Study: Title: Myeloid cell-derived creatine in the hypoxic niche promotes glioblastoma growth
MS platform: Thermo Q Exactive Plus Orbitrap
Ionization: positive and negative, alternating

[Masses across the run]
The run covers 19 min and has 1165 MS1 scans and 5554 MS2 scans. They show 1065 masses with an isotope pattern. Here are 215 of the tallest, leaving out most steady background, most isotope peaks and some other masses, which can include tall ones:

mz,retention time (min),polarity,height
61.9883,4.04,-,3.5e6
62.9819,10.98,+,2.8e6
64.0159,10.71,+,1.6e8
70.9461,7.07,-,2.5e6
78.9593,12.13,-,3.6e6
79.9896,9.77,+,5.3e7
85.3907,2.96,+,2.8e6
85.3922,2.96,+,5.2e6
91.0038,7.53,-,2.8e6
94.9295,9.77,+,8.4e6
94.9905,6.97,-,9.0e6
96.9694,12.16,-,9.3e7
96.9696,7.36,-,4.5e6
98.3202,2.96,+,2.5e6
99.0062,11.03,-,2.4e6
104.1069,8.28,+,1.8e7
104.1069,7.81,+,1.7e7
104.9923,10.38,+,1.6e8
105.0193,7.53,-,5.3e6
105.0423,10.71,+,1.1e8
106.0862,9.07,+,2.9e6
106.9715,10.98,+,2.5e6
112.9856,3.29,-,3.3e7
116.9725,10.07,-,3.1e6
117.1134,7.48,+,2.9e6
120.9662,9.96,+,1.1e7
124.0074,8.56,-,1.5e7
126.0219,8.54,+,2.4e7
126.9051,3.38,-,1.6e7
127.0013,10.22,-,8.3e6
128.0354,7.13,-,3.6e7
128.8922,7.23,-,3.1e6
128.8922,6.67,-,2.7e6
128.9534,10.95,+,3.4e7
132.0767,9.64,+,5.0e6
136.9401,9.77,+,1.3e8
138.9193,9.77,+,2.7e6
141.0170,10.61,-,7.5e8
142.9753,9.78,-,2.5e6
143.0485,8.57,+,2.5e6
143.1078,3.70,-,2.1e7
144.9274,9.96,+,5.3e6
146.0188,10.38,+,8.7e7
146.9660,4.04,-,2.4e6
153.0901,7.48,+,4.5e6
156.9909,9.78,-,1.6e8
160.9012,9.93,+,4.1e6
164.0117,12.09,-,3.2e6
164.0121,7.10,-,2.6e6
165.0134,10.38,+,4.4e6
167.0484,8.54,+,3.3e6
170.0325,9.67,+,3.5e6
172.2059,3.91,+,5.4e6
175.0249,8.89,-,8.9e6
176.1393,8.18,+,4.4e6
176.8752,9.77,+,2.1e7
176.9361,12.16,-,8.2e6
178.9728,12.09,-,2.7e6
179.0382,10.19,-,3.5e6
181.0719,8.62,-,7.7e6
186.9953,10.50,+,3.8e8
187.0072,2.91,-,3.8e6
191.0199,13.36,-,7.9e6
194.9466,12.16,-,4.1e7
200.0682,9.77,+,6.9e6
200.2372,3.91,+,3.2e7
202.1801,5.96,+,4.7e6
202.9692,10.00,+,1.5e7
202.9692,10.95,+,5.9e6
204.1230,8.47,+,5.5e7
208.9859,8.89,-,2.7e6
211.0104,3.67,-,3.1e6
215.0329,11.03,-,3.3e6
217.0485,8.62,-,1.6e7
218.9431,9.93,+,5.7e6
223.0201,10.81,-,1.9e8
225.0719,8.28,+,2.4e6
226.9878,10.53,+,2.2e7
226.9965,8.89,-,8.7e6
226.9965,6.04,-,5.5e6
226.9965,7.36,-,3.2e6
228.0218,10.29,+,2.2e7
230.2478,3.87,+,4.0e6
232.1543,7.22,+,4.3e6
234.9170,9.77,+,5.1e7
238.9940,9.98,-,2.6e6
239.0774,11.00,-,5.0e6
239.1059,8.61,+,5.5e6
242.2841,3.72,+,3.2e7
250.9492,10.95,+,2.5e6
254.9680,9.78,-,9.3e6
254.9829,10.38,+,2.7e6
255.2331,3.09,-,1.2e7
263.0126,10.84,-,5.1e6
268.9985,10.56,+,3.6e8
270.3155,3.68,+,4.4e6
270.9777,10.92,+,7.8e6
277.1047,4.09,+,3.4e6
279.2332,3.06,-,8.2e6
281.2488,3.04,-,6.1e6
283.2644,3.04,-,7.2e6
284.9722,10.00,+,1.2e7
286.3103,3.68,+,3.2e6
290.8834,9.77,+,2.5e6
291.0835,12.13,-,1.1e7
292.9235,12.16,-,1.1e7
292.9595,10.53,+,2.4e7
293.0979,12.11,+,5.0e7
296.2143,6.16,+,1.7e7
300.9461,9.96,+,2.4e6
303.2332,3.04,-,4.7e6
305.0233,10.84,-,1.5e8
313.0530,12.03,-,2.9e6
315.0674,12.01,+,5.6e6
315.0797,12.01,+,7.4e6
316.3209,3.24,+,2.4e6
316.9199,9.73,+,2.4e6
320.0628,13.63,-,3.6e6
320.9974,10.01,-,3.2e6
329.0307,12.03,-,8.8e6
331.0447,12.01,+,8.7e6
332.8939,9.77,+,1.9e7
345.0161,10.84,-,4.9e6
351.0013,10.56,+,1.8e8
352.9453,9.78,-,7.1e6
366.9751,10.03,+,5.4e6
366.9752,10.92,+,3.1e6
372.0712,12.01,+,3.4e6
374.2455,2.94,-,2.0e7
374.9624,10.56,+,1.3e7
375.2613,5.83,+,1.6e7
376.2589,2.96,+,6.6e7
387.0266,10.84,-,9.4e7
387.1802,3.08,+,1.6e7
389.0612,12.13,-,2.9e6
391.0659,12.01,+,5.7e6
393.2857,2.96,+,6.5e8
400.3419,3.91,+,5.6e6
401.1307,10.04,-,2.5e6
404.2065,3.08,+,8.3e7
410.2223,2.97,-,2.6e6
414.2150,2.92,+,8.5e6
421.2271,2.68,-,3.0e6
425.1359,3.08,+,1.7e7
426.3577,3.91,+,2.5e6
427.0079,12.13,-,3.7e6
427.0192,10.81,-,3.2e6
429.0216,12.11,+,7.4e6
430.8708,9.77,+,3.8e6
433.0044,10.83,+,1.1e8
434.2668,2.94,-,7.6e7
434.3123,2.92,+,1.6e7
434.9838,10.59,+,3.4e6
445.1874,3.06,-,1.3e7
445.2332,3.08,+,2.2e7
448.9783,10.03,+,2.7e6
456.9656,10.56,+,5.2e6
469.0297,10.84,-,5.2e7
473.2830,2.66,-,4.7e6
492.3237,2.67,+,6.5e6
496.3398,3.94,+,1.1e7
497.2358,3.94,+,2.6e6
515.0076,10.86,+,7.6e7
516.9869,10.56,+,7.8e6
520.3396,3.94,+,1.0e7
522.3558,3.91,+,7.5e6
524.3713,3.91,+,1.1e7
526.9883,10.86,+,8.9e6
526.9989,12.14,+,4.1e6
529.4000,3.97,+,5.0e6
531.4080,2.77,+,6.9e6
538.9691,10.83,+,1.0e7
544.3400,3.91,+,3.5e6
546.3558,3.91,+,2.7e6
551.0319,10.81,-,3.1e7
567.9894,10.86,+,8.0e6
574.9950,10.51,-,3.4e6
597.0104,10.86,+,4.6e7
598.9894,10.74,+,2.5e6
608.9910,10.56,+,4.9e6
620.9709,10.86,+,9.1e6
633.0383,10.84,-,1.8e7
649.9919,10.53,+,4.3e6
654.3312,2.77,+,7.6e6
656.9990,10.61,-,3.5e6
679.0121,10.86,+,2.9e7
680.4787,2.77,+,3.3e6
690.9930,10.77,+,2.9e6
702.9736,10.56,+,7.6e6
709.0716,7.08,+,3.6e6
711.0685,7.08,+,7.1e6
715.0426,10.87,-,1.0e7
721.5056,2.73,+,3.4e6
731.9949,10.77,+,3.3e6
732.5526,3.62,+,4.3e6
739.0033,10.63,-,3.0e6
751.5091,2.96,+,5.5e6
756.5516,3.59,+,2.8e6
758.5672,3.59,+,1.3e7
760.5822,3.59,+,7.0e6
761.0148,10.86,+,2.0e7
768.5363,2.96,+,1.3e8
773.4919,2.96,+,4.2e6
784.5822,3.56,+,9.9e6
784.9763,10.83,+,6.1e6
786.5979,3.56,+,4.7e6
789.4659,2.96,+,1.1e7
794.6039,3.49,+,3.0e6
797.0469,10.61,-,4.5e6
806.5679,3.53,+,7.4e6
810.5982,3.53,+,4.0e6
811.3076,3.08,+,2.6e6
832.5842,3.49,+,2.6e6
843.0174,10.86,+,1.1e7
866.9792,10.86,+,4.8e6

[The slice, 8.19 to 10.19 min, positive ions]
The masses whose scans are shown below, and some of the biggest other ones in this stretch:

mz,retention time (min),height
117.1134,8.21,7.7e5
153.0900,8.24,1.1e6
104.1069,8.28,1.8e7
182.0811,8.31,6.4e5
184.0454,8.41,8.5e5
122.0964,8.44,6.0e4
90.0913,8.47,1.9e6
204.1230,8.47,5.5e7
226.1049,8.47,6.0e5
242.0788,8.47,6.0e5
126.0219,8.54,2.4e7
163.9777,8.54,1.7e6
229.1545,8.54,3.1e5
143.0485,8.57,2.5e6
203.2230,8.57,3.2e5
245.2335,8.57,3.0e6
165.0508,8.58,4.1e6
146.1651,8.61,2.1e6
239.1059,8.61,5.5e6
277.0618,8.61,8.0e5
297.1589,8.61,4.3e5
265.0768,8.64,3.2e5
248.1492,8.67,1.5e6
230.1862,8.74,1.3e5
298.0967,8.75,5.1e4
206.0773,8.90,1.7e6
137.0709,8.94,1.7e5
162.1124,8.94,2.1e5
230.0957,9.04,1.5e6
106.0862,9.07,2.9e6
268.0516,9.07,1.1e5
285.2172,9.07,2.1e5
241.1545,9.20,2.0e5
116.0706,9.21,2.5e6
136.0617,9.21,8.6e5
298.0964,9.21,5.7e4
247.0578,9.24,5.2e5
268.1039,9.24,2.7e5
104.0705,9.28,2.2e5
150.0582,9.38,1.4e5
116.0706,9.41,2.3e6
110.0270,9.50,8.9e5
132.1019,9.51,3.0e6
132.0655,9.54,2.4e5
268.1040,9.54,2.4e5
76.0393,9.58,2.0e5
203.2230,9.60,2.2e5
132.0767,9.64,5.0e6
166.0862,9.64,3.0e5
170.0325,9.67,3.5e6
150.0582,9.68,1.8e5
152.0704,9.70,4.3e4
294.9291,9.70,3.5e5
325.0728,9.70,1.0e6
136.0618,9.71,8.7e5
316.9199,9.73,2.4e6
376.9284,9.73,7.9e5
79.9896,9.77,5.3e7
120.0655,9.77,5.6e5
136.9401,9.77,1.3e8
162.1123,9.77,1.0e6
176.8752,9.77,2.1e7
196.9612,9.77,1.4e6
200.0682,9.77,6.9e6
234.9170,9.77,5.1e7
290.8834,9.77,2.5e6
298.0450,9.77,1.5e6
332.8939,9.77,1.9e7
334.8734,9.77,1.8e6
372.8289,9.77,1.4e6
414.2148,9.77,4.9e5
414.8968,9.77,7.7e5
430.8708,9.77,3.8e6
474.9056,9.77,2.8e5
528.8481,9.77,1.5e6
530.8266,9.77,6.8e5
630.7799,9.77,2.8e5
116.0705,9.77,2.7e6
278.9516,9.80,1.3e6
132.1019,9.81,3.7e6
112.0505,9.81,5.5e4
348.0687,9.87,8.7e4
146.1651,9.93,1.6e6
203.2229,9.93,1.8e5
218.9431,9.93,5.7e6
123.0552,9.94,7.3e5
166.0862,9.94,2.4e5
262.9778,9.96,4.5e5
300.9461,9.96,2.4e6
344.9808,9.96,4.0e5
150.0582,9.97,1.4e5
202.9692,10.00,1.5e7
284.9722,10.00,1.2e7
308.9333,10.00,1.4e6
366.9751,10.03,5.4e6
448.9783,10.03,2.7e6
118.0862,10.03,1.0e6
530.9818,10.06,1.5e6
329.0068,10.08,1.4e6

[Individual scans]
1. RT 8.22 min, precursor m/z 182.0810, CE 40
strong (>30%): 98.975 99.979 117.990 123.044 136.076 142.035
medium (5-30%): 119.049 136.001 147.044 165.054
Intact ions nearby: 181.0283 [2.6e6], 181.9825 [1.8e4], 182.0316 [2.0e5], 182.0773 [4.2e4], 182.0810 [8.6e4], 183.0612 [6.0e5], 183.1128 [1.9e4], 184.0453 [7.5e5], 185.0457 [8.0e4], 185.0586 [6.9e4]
Tentatively Tyrosine, NC(Cc1ccc(O)cc1)C(=O)O (C9H11NO3, [M+H]+). Class: Carboxylic acids and derivatives. This scan alone may not settle the call. The spectrum may be mixed.
Ranked candidates for C9H11NO3 [M+H]+: 0.54 Tyrosine, NC(Cc1ccc(O)cc1)C(=O)O; 0.46 something else
Annotated peaks: 165.054 C9H9O3+; 147.044 C9H7O2+; 136.076 C8H10NO+; 123.044 C7H7O2+; 119.049 C8H7O+

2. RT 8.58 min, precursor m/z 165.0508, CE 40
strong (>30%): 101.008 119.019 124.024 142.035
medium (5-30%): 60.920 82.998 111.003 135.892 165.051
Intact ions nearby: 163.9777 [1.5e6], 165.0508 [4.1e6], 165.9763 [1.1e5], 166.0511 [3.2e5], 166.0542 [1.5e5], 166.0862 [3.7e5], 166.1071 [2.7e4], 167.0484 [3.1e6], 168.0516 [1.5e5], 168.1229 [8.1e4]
Likely magnesium adduct ion: MgC6H9N2O2+.

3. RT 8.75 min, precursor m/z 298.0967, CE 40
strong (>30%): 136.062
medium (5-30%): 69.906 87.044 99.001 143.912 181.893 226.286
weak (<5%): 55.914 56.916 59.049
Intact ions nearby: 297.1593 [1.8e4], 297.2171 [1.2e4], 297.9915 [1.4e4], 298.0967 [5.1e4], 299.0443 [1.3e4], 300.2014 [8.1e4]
C11H16N5O3S+; most likely C11H15N5O3S as [M+H]+. No structure assigned.
Ranked candidates for C11H15N5O3S [M+H]+: 0.14 5'-methylthioadenosine, CSCC1OC(n2cnc3c(N)ncnc32)C(O)C1O; 0.86 something else
Annotated peaks: 136.062 C5H6N5+; 99.001 C3H3N2S+; 87.044 C4H7O2+; 59.049 C3H7O+

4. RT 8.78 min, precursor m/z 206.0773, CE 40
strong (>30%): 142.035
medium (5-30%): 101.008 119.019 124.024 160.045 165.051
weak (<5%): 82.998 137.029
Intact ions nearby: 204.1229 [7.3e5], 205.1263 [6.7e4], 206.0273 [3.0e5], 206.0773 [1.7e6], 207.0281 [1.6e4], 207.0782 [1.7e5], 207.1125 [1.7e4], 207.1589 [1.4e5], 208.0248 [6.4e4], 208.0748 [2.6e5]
Likely magnesium adduct ion: MgC8H12N3O2+.

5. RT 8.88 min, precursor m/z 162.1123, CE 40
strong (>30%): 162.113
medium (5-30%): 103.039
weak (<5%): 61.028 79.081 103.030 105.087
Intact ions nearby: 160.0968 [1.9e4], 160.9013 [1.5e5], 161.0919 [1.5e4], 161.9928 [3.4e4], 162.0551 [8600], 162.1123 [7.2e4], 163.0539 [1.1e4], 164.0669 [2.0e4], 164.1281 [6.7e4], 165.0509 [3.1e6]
Composition C7H16NO3+; not identified further.

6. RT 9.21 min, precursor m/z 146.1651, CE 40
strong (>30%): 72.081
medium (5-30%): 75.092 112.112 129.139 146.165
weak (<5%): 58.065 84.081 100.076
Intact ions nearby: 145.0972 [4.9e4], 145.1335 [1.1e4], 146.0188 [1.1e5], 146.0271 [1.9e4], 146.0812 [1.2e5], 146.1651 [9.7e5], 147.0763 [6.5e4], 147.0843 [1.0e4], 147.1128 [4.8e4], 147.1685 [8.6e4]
Putatively spermidine (C7H19N3, [M+H]+): C(N)CCNCCCCN.
Annotated peaks: 146.165 C7H20N3+ precursor; 129.139 C7H17N2+; 75.092 C3H11N2+; 72.081 C4H10N+ from *CCCCN; 58.065 C3H8N+

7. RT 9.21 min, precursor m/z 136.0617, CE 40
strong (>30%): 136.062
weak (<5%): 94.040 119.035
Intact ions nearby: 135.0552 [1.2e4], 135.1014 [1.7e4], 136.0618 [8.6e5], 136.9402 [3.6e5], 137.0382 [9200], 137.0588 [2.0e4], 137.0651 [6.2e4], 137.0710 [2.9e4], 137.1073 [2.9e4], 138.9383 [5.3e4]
Composition C5H6N5+; not identified further.
Annotated peaks: 136.062 C5H6N5+ precursor; 119.035 C5H3N4+; 94.040 C4H4N3+

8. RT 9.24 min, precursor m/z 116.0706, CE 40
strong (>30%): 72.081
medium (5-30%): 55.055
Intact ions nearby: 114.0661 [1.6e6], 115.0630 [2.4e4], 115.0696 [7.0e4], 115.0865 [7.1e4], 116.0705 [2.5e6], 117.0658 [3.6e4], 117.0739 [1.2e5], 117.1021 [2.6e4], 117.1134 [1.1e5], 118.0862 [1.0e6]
Composition C5H10NO2+; not identified further.
Annotated peaks: 72.081 C4H10N+; 55.055 C4H7+

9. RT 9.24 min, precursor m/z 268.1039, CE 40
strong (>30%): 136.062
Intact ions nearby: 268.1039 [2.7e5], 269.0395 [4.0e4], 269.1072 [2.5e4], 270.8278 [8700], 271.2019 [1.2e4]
Composition C10H14N5O4+; not identified further.
Ranked candidates for C10H13N5O4 [M+H]+: 0.13 2-(hydroxymethyl)-5-(2-imino-1H-purin-9-yl)oxolane-3,4-diol, N=c1nc2c(c[nH]1)ncn2C1OC(CO)C(O)C1O; 0.07 Adenosine, Nc1ncnc2c1ncn2C1OC(CO)C(O)C1O; 0.04 2-(6-aminopurin-9-yl)oxane-3,4,5-triol, Nc1ncnc2c1ncn2C1OCC(O)C(O)C1O; 0.04 Nc1nncc2c1ncn2C1OC(CO)C(O)C1O; 0.72 something else
Annotated peaks: 136.062 C5H6N5+

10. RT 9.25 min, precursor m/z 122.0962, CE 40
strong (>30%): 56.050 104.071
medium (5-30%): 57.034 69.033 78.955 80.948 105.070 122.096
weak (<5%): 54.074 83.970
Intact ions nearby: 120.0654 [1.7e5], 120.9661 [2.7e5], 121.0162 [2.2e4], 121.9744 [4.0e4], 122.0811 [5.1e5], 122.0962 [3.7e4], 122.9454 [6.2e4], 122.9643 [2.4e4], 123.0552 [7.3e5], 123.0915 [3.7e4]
Composition C8H12N+; not identified further. The spectrum may be mixed.

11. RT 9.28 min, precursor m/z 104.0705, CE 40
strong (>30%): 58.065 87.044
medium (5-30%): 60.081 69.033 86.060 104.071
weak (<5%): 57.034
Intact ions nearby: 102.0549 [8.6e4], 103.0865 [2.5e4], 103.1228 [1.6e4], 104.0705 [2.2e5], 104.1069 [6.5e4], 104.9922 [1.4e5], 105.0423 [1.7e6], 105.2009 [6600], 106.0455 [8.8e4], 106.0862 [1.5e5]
Composition C4H10NO2+; not identified further.
Annotated peaks: 104.071 C4H10NO2+ precursor; 87.044 C4H7O2+; 86.060 C4H8NO+; 69.033 C4H5O+; 60.081 C3H10N+; 58.065 C3H8N+; 57.034 C3H5O+

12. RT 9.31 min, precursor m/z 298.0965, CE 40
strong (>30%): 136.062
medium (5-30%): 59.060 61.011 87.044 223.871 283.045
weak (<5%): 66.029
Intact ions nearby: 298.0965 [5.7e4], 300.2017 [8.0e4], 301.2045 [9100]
Likely 5'-methylthioadenosine, CSCC1OC(n2cnc3c(N)ncnc32)C(O)C1O or a close isomer (C11H15N5O3S, [M+H]+).
Ranked candidates for C11H15N5O3S [M+H]+: 0.22 5'-methylthioadenosine, CSCC1OC(n2cnc3c(N)ncnc32)C(O)C1O; 0.78 something else
Annotated peaks: 136.062 C5H6N5+; 87.044 C4H7O2+; 61.011 C2H5S+; 59.060 C2H7N2+

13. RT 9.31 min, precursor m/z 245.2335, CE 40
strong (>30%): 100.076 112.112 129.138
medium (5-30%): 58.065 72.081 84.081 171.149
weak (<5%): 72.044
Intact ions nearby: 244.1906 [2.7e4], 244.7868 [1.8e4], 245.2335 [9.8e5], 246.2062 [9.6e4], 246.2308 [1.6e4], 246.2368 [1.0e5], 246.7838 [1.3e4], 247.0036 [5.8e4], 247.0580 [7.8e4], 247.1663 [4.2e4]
[M+H]+, C12H28N4O, CC(=O)NCCCNCCCCNCCCN, N1-acetylspermine [level 2]. Compound class: Carboxylic acids and derivatives.
Annotated peaks: 171.149 C9H19N2O+ from *CCCCNCCCNC(C)=O; 129.138 C7H17N2+ from *CCCCNCCCN; 112.112 C7H14N+; 100.076 C5H10NO+ from *CCCNC(C)=O; 84.081 C5H10N+; 72.081 C4H10N+; 72.044 C3H6NO+; 58.065 C3H8N+

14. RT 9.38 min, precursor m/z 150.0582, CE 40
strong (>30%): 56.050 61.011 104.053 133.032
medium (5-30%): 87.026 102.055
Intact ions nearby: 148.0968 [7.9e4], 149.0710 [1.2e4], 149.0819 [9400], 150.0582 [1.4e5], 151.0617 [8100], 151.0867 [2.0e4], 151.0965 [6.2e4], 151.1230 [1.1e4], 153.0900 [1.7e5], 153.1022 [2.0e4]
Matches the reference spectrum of Methionine. Formula C5H11NO2S, ion [M+H]+, structure CSCCC(N)C(=O)O.
Annotated peaks: 133.032 C5H9O2S+; 104.053 C4H10NS+; 102.055 C4H8NO2+; 87.026 C4H7S+; 61.011 C2H5S+; 56.050 C3H6N+

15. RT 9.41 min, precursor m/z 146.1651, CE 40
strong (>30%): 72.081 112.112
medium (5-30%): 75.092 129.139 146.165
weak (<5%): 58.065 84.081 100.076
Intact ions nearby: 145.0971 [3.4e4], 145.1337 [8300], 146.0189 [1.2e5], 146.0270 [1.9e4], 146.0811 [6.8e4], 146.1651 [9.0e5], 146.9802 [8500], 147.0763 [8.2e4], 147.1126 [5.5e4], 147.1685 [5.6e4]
Putatively spermidine (C7H19N3, [M+H]+): NCCCCNCCCN. Belongs to Organonitrogen compounds.
Annotated peaks: 146.165 C7H20N3+ precursor; 129.139 C7H17N2+; 75.092 C3H11N2+; 72.081 C4H10N+ from *CCCCN; 58.065 C3H8N+

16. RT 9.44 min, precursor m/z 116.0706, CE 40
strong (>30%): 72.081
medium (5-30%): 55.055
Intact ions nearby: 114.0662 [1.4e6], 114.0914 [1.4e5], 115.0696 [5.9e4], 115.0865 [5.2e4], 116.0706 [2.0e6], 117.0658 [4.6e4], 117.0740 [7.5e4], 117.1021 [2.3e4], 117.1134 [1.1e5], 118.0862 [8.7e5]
Composition C5H10NO2+; not identified further.
Annotated peaks: 72.081 C4H10N+; 55.055 C4H7+

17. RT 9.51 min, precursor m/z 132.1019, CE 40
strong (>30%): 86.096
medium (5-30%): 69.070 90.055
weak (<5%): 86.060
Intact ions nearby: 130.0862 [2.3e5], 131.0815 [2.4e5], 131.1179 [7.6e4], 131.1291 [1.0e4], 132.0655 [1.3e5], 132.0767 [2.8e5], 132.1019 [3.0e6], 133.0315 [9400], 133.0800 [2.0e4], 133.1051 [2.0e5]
C6H14NO2+; most likely C6H13NO2 as [M+H]+. No structure assigned. Class: Carboxylic acids and derivatives.
Ranked candidates for C6H13NO2 [M+H]+: 0.33 Leucine, CC(C)CC(N)C(=O)O; 0.06 Isoleucine, CCC(C)C(N)C(=O)O; 0.61 something else
Annotated peaks: 90.055 C3H8NO2+; 86.096 C5H12N+; 86.060 C4H8NO+; 69.070 C5H9+

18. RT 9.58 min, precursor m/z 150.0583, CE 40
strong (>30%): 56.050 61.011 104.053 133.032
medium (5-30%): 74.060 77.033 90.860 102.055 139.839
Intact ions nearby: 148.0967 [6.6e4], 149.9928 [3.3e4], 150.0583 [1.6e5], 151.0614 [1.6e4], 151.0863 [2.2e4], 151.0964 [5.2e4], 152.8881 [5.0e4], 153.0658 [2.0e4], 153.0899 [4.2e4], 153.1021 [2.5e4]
[M+H]+ of Methionine (C5H11NO2S); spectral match. CSCCC(N)C(=O)O. Belongs to Organic acids and derivatives > Carboxylic acids and derivatives.
Annotated peaks: 133.032 C5H9O2S+; 104.053 C4H10NS+; 102.055 C4H8NO2+; 74.060 C3H8NO+; 61.011 C2H5S+; 56.050 C3H6N+

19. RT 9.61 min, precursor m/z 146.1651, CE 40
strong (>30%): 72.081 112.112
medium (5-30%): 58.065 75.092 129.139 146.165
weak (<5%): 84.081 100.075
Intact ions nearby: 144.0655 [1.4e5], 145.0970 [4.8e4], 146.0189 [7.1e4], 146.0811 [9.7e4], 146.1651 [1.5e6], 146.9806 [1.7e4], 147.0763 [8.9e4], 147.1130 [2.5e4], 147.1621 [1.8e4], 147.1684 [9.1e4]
Level 2: spermidine | C7H19N3 | [M+H]+ | C(N)CCNCCCCN. Belongs to Organic nitrogen compounds / Organonitrogen compounds.
Annotated peaks: 146.165 C7H20N3+ precursor; 129.139 C7H17N2+; 75.092 C3H11N2+; 72.081 C4H10N+ from *CCCCN; 58.065 C3H8N+

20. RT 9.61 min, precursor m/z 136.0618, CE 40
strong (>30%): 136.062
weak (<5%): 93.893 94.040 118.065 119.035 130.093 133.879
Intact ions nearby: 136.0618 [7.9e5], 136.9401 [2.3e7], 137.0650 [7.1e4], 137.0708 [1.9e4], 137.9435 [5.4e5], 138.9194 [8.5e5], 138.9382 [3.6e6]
Composition C5H6N5+; not identified further.
Annotated peaks: 136.062 C5H6N5+ precursor; 119.035 C5H3N4+; 94.040 C4H4N3+

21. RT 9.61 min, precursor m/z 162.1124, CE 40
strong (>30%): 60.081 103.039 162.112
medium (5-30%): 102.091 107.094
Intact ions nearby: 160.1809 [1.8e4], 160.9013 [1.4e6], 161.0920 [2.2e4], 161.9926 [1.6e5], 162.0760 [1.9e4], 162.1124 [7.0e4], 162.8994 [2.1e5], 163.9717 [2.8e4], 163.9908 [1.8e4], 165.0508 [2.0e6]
Composition C7H16NO3+; not identified further.
Annotated peaks: 162.112 C7H16NO3+ precursor; 103.039 C4H7O3+; 102.091 C5H12NO+; 60.081 C3H10N+

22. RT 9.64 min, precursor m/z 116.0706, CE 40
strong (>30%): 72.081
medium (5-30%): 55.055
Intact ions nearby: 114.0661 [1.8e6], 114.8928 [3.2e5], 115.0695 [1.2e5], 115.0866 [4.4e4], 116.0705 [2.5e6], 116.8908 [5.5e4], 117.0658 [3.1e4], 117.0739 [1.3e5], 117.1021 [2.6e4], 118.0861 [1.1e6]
Composition C5H10NO2+; not identified further.
Annotated peaks: 72.081 C4H10N+; 55.055 C4H7+

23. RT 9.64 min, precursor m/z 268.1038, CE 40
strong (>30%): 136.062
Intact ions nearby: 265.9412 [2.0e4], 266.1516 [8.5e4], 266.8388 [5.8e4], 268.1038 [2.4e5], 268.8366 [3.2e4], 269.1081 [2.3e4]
Best structure, with high confidence: Adenosine, Nc1ncnc2c1ncn2C1OC(CO)C(O)C1O (C10H13N5O4, [M+H]+). Class: Purine nucleosides.
Ranked candidates for C10H13N5O4 [M+H]+: 0.91 Adenosine, Nc1ncnc2c1ncn2C1OC(CO)C(O)C1O; 0.09 something else
Annotated peaks: 136.062 C5H6N5+ protonated adenine

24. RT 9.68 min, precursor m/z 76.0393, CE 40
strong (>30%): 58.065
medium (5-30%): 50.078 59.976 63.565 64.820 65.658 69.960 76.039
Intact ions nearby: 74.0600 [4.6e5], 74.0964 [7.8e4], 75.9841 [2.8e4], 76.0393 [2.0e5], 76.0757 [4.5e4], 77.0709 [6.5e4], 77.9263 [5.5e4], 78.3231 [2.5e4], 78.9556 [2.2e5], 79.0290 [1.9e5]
Tentative composition C2H6NO2+. Some main peaks are unassigned, so the spectrum may be mixed.

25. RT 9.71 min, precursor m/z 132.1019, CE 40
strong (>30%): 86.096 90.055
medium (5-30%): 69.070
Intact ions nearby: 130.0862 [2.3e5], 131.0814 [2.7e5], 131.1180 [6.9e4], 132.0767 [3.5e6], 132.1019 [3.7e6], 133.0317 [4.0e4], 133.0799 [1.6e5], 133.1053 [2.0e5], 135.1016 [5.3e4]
C6H14NO2+; most likely C6H13NO2 as [M+H]+. No structure assigned.
Ranked candidates for C6H13NO2 [M+H]+: 0.33 Leucine, CC(C)CC(N)C(=O)O; 0.06 Isoleucine, CCC(C)C(N)C(=O)O; 0.61 something else
Annotated peaks: 90.055 C3H8NO2+; 86.096 C5H12N+; 69.070 C5H9+

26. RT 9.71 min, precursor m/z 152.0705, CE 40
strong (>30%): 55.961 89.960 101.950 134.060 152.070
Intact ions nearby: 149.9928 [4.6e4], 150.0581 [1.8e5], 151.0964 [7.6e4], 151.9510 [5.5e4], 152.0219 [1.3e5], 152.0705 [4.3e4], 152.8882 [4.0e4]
C8H10NO2+; most likely C8H9NO2 as [M+H]+. No structure assigned. Some main peaks are unassigned, so the spectrum may be mixed. The spectrum may be mixed.

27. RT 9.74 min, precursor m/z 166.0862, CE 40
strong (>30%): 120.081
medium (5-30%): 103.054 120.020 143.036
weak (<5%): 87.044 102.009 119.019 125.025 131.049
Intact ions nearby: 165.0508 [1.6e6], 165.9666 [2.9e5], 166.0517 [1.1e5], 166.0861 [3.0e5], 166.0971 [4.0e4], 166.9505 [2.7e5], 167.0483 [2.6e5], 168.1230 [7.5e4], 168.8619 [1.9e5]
Best structure, with high confidence: Phenylalanine, NC(Cc1ccccc1)C(=O)O (C9H11NO2, [M+H]+). Class: Carboxylic acids and derivatives.
Ranked candidates for C9H11NO2 [M+H]+: 0.91 Phenylalanine, NC(Cc1ccccc1)C(=O)O; 0.09 something else
Annotated peaks: 120.081 C8H10N+ phenylalanine immonium; 103.054 C8H7+

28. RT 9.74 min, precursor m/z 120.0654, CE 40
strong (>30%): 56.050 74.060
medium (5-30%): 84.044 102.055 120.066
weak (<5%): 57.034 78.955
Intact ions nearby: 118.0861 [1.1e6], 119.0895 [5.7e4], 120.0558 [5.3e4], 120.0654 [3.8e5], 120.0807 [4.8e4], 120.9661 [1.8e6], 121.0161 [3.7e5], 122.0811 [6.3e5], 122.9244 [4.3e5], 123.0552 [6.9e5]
C4H10NO3+; most likely C4H9NO3 as [M+H]+. No structure assigned. Class: Carboxylic acids and derivatives.
Ranked candidates for C4H9NO3 [M+H]+: 0.16 threonine, CC(O)C(N)C(=O)O; 0.84 something else
Annotated peaks: 120.066 C4H10NO3+ precursor; 102.055 C4H8NO2+; 84.044 C4H6NO+; 74.060 C3H8NO+; 56.050 C3H6N+

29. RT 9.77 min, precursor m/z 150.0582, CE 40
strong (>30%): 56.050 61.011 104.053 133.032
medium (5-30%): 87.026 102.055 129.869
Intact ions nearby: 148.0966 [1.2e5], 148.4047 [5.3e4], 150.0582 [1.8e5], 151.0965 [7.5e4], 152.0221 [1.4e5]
Neutral formula C5H11NO2S ([M+H]+); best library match Methionine, SMILES CSCCC(N)C(=O)O. Compound class: Organic acids and derivatives > Carboxylic acids and derivatives.
Annotated peaks: 133.032 C5H9O2S+; 104.053 C4H10NS+; 102.055 C4H8NO2+; 87.026 C4H7S+; 61.011 C2H5S+; 56.050 C3H6N+

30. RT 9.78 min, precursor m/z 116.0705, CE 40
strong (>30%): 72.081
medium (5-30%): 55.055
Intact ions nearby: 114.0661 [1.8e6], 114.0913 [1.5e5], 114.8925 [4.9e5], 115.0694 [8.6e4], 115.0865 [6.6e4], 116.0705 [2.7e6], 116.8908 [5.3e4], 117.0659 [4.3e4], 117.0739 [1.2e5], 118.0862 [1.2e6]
Composition C5H10NO2+; not identified further.
Annotated peaks: 72.081 C4H10N+; 55.055 C4H7+

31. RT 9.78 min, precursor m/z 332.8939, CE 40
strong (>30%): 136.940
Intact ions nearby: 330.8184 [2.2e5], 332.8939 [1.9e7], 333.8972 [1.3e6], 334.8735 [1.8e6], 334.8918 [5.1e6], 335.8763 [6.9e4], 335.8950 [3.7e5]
Likely inorganic or metal-containing ion.

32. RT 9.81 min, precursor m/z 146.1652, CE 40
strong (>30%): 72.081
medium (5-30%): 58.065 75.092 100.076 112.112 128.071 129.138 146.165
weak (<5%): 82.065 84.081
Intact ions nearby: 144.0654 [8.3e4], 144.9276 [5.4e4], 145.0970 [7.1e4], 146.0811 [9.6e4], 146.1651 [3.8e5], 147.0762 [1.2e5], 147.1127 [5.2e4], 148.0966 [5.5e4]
Level 2: spermidine | C7H19N3 | [M+H]+ | NCCCCNCCCN.
Annotated peaks: 146.165 C7H20N3+ precursor; 129.138 C7H17N2+; 75.092 C3H11N2+; 72.081 C4H10N+ from *CCCCN; 58.065 C3H8N+

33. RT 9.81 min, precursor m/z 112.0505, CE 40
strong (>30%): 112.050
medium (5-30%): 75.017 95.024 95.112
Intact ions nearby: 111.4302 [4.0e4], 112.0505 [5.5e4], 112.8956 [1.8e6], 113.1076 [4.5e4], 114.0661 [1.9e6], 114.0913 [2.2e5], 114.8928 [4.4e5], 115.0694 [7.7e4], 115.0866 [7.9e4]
C4H6N3O+; most likely C4H5N3O as [M+H]+. No structure assigned.

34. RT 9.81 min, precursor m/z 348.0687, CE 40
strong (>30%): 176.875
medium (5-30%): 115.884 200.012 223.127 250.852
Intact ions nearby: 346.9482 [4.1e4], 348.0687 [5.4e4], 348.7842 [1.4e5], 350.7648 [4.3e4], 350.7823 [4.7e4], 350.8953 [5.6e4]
Likely inorganic or metal-containing ion.

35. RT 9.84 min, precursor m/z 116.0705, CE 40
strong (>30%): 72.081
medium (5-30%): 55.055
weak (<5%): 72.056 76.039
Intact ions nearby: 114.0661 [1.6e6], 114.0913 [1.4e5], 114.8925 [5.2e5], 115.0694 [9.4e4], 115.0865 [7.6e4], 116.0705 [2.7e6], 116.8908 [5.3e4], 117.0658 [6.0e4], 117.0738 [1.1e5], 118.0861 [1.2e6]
Composition C5H10NO2+; not identified further.
Annotated peaks: 72.081 C4H10N+; 55.055 C4H7+

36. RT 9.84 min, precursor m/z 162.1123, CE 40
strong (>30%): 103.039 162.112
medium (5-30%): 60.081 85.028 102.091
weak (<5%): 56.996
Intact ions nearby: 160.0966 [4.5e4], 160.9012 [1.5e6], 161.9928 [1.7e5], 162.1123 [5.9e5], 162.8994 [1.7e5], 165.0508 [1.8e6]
Composition C7H16NO3+; not identified further.
Annotated peaks: 162.112 C7H16NO3+ precursor; 103.039 C4H7O3+; 102.091 C5H12NO+; 85.028 C4H5O2+; 60.081 C3H10N+

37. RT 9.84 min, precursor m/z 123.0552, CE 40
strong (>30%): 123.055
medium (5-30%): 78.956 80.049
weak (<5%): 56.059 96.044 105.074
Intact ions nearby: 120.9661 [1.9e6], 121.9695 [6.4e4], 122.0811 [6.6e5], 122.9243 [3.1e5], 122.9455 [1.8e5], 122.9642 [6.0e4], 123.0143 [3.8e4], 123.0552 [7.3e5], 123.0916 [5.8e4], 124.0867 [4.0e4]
C6H7N2O+; most likely C6H6N2O as [M+H]+. No structure assigned.
Annotated peaks: 123.055 C6H7N2O+ precursor; 96.044 C5H6NO+; 80.049 C5H6N+

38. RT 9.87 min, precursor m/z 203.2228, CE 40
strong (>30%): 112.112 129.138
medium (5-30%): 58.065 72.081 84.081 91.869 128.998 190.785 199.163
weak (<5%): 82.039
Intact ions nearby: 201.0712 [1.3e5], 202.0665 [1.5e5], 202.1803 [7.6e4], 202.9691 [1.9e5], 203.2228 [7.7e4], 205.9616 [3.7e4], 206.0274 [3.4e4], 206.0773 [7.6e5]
[M+H]+ of Spermine (C10H26N4); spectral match. NCCCNCCCCNCCCN. (Organic nitrogen compounds > Organonitrogen compounds).
Annotated peaks: 129.138 C7H17N2+ from *CCCCNCCCN; 84.081 C5H10N+; 72.081 C4H10N+; 58.065 C3H8N+

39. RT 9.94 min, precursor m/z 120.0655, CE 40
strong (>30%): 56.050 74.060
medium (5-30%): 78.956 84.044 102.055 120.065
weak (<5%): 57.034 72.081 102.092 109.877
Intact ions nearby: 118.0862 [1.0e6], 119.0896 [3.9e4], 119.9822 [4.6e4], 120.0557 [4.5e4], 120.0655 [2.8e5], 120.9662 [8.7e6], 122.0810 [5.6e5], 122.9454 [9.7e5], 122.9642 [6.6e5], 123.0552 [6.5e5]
C4H10NO3+; most likely C4H9NO3 as [M+H]+. No structure assigned.
Ranked candidates for C4H9NO3 [M+H]+: 0.16 threonine, CC(O)C(N)C(=O)O; 0.84 something else
Annotated peaks: 120.065 C4H10NO3+ precursor; 102.055 C4H8NO2+; 84.044 C4H6NO+; 74.060 C3H8NO+; 57.034 C3H5O+; 56.050 C3H6N+

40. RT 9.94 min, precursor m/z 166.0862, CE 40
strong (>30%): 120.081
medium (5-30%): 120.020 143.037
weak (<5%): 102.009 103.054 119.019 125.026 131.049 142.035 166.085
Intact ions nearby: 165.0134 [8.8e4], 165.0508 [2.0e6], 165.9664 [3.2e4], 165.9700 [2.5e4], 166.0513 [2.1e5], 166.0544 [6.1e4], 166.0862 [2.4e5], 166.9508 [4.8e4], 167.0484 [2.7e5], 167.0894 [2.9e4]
Best structure, with high confidence: Phenylalanine, NC(Cc1ccccc1)C(=O)O (C9H11NO2, [M+H]+). Class: Carboxylic acids and derivatives.
Ranked candidates for C9H11NO2 [M+H]+: 0.91 Phenylalanine, NC(Cc1ccccc1)C(=O)O; 0.09 something else
Annotated peaks: 166.085 C9H12NO2+ precursor; 120.081 C8H10N+ phenylalanine immonium; 103.054 C8H7+

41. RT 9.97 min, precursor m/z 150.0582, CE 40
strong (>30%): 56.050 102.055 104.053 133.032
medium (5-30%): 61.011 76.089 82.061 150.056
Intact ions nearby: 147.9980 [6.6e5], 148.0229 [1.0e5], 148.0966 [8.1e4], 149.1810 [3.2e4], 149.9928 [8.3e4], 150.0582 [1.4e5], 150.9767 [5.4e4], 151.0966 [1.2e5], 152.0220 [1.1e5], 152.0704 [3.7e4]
Neutral formula C5H11NO2S ([M+H]+); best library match Methionine, SMILES CSCCC(N)C(=O)O. Class: Organic acids and derivatives / Carboxylic acids and derivatives.
Annotated peaks: 133.032 C5H9O2S+; 104.053 C4H10NS+; 102.055 C4H8NO2+; 61.011 C2H5S+; 56.050 C3H6N+

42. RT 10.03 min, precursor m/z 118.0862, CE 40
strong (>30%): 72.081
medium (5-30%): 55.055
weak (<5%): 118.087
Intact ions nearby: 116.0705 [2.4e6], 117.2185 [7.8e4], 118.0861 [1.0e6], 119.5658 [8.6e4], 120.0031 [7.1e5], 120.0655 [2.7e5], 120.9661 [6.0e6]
Composition C5H12NO2+; not identified further. Class: Carboxylic acids and derivatives.
Annotated peaks: 118.087 C5H12NO2+ precursor; 72.081 C4H10N+; 55.055 C4H7+

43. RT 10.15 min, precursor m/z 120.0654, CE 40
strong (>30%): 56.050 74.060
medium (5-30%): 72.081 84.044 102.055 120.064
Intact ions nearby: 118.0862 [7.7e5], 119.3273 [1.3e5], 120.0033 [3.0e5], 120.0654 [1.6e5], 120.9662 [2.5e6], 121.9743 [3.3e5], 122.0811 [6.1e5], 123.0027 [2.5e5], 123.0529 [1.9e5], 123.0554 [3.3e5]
C4H10NO3+; most likely C4H9NO3 as [M+H]+. No structure assigned. Class: Carboxylic acids and derivatives.
Ranked candidates for C4H9NO3 [M+H]+: 0.16 threonine, CC(O)C(N)C(=O)O; 0.84 something else
Annotated peaks: 120.064 C4H10NO3+ precursor; 102.055 C4H8NO2+; 84.044 C4H6NO+; 74.060 C3H8NO+; 56.050 C3H6N+

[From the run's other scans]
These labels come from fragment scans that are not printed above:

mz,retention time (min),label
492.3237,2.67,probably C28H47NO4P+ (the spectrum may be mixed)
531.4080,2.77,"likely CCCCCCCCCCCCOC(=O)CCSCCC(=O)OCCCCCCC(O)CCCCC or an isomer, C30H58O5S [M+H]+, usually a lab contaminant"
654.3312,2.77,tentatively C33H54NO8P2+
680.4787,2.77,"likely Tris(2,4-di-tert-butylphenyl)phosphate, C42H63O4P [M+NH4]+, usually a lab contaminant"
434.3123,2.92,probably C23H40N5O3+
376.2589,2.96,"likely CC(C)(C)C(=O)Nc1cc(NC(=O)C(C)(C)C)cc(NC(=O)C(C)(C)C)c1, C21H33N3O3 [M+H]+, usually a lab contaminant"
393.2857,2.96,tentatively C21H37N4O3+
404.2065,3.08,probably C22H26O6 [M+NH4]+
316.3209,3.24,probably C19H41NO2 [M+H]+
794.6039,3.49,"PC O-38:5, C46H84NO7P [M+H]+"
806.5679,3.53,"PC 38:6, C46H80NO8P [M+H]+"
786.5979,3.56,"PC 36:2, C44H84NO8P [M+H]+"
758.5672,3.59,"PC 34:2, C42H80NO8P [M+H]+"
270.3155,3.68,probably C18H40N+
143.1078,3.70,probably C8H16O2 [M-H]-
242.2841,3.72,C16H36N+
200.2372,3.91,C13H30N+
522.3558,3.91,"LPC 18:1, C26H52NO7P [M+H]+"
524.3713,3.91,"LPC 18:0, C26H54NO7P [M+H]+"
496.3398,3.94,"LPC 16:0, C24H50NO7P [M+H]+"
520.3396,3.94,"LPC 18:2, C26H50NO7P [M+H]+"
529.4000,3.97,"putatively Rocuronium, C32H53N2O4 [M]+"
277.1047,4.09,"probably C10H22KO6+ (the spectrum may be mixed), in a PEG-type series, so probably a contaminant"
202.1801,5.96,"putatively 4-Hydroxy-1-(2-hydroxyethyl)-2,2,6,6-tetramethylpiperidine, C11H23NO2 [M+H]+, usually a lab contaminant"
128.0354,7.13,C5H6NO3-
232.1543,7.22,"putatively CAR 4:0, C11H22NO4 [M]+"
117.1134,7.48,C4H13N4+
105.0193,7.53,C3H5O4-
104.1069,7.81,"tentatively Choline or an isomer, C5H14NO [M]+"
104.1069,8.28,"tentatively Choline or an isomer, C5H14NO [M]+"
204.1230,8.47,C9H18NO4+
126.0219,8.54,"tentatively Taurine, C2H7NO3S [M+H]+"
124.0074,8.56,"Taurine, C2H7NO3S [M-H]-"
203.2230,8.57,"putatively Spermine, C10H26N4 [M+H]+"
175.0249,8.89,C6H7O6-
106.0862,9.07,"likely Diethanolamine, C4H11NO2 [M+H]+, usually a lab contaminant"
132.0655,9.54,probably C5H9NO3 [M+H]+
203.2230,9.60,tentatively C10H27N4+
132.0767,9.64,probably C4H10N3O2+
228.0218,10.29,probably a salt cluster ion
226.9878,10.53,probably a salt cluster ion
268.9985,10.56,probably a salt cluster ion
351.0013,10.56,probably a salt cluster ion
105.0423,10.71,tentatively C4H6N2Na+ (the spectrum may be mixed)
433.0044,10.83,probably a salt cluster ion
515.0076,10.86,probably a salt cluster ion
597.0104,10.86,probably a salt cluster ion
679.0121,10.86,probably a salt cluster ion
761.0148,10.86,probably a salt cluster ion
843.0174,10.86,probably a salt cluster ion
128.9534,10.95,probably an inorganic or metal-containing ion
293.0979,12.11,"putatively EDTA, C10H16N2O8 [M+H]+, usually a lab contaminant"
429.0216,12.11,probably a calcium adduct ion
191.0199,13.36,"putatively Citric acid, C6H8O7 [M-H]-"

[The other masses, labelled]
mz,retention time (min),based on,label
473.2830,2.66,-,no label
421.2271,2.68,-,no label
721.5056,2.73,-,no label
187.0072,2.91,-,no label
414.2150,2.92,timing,"probably [M+K]+ of the molecule that gives 376.2589 (C21H33N3O3), usually a lab contaminant"
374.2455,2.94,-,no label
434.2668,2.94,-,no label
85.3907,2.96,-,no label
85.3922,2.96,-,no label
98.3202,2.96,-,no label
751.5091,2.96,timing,"probably [2M+H]+ of the molecule that gives 376.2589 (C21H33N3O3), usually a lab contaminant"
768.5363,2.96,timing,"probably [2M+NH4]+ of the molecule that gives 376.2589 (C21H33N3O3), usually a lab contaminant"
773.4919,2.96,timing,"probably [2M+Na]+ of the molecule that gives 376.2589 (C21H33N3O3), usually a lab contaminant"
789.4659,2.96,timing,"probably [2M+K]+ of the molecule that gives 376.2589 (C21H33N3O3), usually a lab contaminant"
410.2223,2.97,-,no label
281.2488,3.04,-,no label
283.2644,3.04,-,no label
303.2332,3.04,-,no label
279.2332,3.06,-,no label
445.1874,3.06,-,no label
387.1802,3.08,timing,probably [M+H]+ of the molecule that gives 404.2065 (C22H26O6)
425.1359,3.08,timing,probably [M+K]+ of the molecule that gives 404.2065 (C22H26O6)
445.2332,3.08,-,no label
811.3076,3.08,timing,probably [2M+K]+ of the molecule that gives 404.2065 (C22H26O6)
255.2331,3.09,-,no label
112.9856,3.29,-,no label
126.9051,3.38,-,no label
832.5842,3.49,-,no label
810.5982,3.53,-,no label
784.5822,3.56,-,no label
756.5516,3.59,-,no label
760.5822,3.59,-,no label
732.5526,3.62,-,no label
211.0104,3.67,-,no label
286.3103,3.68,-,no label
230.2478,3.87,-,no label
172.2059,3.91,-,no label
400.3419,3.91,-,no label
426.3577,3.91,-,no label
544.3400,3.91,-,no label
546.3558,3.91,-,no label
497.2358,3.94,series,"likely an ethoxylated polymer, one of a series with steps of C2H4O"
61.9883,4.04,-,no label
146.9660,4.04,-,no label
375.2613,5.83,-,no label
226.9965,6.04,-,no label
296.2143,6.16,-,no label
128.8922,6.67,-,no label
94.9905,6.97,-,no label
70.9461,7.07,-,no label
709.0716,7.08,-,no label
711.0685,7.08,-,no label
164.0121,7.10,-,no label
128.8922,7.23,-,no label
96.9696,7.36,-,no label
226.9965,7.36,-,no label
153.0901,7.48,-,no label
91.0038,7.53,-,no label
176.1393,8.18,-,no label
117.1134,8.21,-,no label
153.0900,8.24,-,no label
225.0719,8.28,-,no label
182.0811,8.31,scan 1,"tentatively Tyrosine, C9H11NO3 [M+H]+ (the spectrum may be mixed)"
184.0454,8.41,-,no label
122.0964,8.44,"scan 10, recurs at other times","probably C8H12N+ (the spectrum may be mixed) (perhaps background, or a peak's tail)"
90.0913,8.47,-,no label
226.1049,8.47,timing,probably [M+Na]+ of the molecule that gives 204.1230 (C9H17NO4)
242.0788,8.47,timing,probably [M+K]+ of the molecule that gives 204.1230 (C9H17NO4)
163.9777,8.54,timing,probably [M+K]+ of the molecule that gives 126.0219 (tentatively Taurine)
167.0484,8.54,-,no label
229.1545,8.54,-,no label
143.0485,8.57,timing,probably [M+NH4]+ of the molecule that gives 126.0219 (tentatively Taurine)
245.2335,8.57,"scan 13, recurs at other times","putatively N1-acetylspermine, C12H28N4O [M+H]+ (perhaps background, or a peak's tail)"
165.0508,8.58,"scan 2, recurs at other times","probably a magnesium adduct ion (perhaps background, or a peak's tail)"
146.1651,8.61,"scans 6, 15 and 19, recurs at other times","putatively spermidine, C7H19N3 [M+H]+ (perhaps background, or a peak's tail)"
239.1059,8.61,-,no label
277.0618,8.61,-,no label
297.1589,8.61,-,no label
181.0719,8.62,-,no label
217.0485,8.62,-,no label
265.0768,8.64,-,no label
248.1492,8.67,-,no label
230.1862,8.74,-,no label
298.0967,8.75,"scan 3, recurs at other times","probably C11H15N5O3S [M+H]+ (perhaps background, or a peak's tail)"
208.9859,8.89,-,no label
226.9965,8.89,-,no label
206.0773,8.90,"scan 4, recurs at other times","probably a magnesium adduct ion (perhaps background, or a peak's tail)"
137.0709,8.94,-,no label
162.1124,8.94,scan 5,probably C7H16NO3+
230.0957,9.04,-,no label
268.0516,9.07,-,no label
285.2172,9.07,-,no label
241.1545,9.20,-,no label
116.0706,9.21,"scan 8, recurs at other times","C5H10NO2+ (perhaps background, or a peak's tail)"
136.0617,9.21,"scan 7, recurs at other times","C5H6N5+ (perhaps background, or a peak's tail)"
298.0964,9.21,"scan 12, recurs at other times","likely 5'-methylthioadenosine or an isomer, C11H15N5O3S [M+H]+ (perhaps background, or a peak's tail)"
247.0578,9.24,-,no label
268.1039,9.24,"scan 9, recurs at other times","C10H14N5O4+ (perhaps background, or a peak's tail)"
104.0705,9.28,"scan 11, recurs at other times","C4H10NO2+ (perhaps background, or a peak's tail)"
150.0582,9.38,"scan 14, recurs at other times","putatively Methionine, C5H11NO2S [M+H]+ (perhaps background, or a peak's tail)"
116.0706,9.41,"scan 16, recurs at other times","C5H10NO2+ (perhaps background, or a peak's tail)"
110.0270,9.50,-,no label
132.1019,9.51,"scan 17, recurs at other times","probably C6H13NO2 [M+H]+ (perhaps background, or a peak's tail)"
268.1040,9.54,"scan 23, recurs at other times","Adenosine, C10H13N5O4 [M+H]+ (perhaps background, or a peak's tail)"
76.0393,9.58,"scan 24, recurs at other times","tentatively C2H6NO2+ (the spectrum may be mixed) (perhaps background, or a peak's tail)"
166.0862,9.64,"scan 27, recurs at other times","Phenylalanine, C9H11NO2 [M+H]+ (perhaps background, or a peak's tail)"
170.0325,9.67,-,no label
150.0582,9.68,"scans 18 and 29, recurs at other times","putatively Methionine, C5H11NO2S [M+H]+ (perhaps background, or a peak's tail)"
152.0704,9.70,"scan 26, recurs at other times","probably C8H9NO2 [M+H]+ (the spectrum may be mixed) (perhaps background, or a peak's tail)"
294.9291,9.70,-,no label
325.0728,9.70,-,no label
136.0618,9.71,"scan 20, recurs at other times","C5H6N5+ (perhaps background, or a peak's tail)"
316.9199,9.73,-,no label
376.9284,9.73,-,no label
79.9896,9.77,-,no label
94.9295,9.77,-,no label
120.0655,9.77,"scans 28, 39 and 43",probably C4H9NO3 [M+H]+
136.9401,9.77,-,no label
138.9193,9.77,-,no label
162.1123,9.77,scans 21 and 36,C7H16NO3+
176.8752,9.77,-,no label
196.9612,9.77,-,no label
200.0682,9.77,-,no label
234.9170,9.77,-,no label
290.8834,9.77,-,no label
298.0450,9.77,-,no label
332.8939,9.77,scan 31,probably an inorganic or metal-containing ion
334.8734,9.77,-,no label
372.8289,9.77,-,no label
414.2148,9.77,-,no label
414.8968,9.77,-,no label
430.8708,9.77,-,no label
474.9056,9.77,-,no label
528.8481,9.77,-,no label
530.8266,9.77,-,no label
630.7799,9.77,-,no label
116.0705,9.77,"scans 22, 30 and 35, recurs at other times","C5H10NO2+ (perhaps background, or a peak's tail)"
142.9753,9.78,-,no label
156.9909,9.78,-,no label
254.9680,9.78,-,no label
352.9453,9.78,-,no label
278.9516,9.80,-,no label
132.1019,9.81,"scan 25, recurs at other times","probably C6H13NO2 [M+H]+ (perhaps background, or a peak's tail)"
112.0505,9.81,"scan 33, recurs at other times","probably C4H5N3O [M+H]+ (perhaps background, or a peak's tail)"
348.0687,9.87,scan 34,probably an inorganic or metal-containing ion
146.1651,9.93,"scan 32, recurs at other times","putatively spermidine, C7H19N3 [M+H]+ (perhaps background, or a peak's tail)"
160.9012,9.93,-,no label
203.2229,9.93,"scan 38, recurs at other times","putatively Spermine, C10H26N4 [M+H]+ (perhaps background, or a peak's tail)"
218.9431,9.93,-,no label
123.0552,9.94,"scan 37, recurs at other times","probably C6H6N2O [M+H]+ (perhaps background, or a peak's tail)"
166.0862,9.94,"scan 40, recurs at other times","Phenylalanine, C9H11NO2 [M+H]+ (perhaps background, or a peak's tail)"
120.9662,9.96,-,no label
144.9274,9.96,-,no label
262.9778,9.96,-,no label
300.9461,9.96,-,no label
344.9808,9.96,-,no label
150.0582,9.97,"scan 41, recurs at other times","putatively Methionine, C5H11NO2S [M+H]+ (perhaps background, or a peak's tail)"
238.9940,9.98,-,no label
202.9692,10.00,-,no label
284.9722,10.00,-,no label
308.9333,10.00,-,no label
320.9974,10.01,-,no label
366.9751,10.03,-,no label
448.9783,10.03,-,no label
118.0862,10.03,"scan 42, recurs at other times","C5H12NO2+ (perhaps background, or a peak's tail)"
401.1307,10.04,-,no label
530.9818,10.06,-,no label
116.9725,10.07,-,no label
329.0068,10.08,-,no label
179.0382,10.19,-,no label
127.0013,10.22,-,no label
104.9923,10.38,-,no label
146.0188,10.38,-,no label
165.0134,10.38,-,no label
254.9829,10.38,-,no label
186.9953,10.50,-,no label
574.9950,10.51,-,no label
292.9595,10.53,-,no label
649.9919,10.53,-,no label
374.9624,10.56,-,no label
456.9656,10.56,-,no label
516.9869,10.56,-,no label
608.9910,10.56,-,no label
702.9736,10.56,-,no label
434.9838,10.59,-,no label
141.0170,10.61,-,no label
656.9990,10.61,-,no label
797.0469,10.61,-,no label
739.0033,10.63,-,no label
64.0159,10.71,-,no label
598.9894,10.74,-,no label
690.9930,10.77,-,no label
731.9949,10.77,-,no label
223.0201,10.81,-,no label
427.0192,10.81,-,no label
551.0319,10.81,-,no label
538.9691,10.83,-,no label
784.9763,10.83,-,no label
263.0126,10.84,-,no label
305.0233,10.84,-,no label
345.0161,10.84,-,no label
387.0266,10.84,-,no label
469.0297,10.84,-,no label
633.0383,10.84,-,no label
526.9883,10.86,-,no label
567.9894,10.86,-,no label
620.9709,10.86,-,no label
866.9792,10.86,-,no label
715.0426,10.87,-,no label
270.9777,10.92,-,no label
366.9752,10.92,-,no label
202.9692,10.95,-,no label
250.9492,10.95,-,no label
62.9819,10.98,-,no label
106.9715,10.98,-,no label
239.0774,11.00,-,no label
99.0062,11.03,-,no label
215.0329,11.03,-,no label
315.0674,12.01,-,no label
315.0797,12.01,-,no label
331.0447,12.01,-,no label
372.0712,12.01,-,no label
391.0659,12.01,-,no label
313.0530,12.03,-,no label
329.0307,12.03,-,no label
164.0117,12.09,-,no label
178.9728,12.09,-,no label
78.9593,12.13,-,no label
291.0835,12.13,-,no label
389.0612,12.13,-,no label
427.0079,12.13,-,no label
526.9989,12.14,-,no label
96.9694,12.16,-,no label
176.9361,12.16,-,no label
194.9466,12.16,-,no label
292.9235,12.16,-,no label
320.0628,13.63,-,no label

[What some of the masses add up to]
- At 2.96 min, 6 masses probably come from one molecule, likely CC(C)(C)C(=O)Nc1cc(NC(=O)C(C)(C)C)cc(NC(=O)C(C)(C)C)c1 (C21H33N3O3), usually a lab contaminant: 376.2589 [M+H]+, 414.2150 [M+K]+, 751.5091 [2M+H]+, 773.4919 [2M+Na]+, 768.5363 [2M+NH4]+ and 789.4659 [2M+K]+.
- At 3.08 min, 4 masses probably come from one molecule, C22H26O6: 404.2065 [M+NH4]+, 387.1802 [M+H]+, 425.1359 [M+K]+ and 811.3076 [2M+K]+.
- At 8.47 min, 3 masses probably come from one molecule, C9H17NO4: 204.1230 [M+H]+, 226.1049 [M+Na]+ and 242.0788 [M+K]+.
- At 8.54 min, 3 masses probably come from one molecule, tentatively Taurine (C2H7NO3S): 126.0219 [M+H]+, 143.0485 [M+NH4]+ and 163.9777 [M+K]+.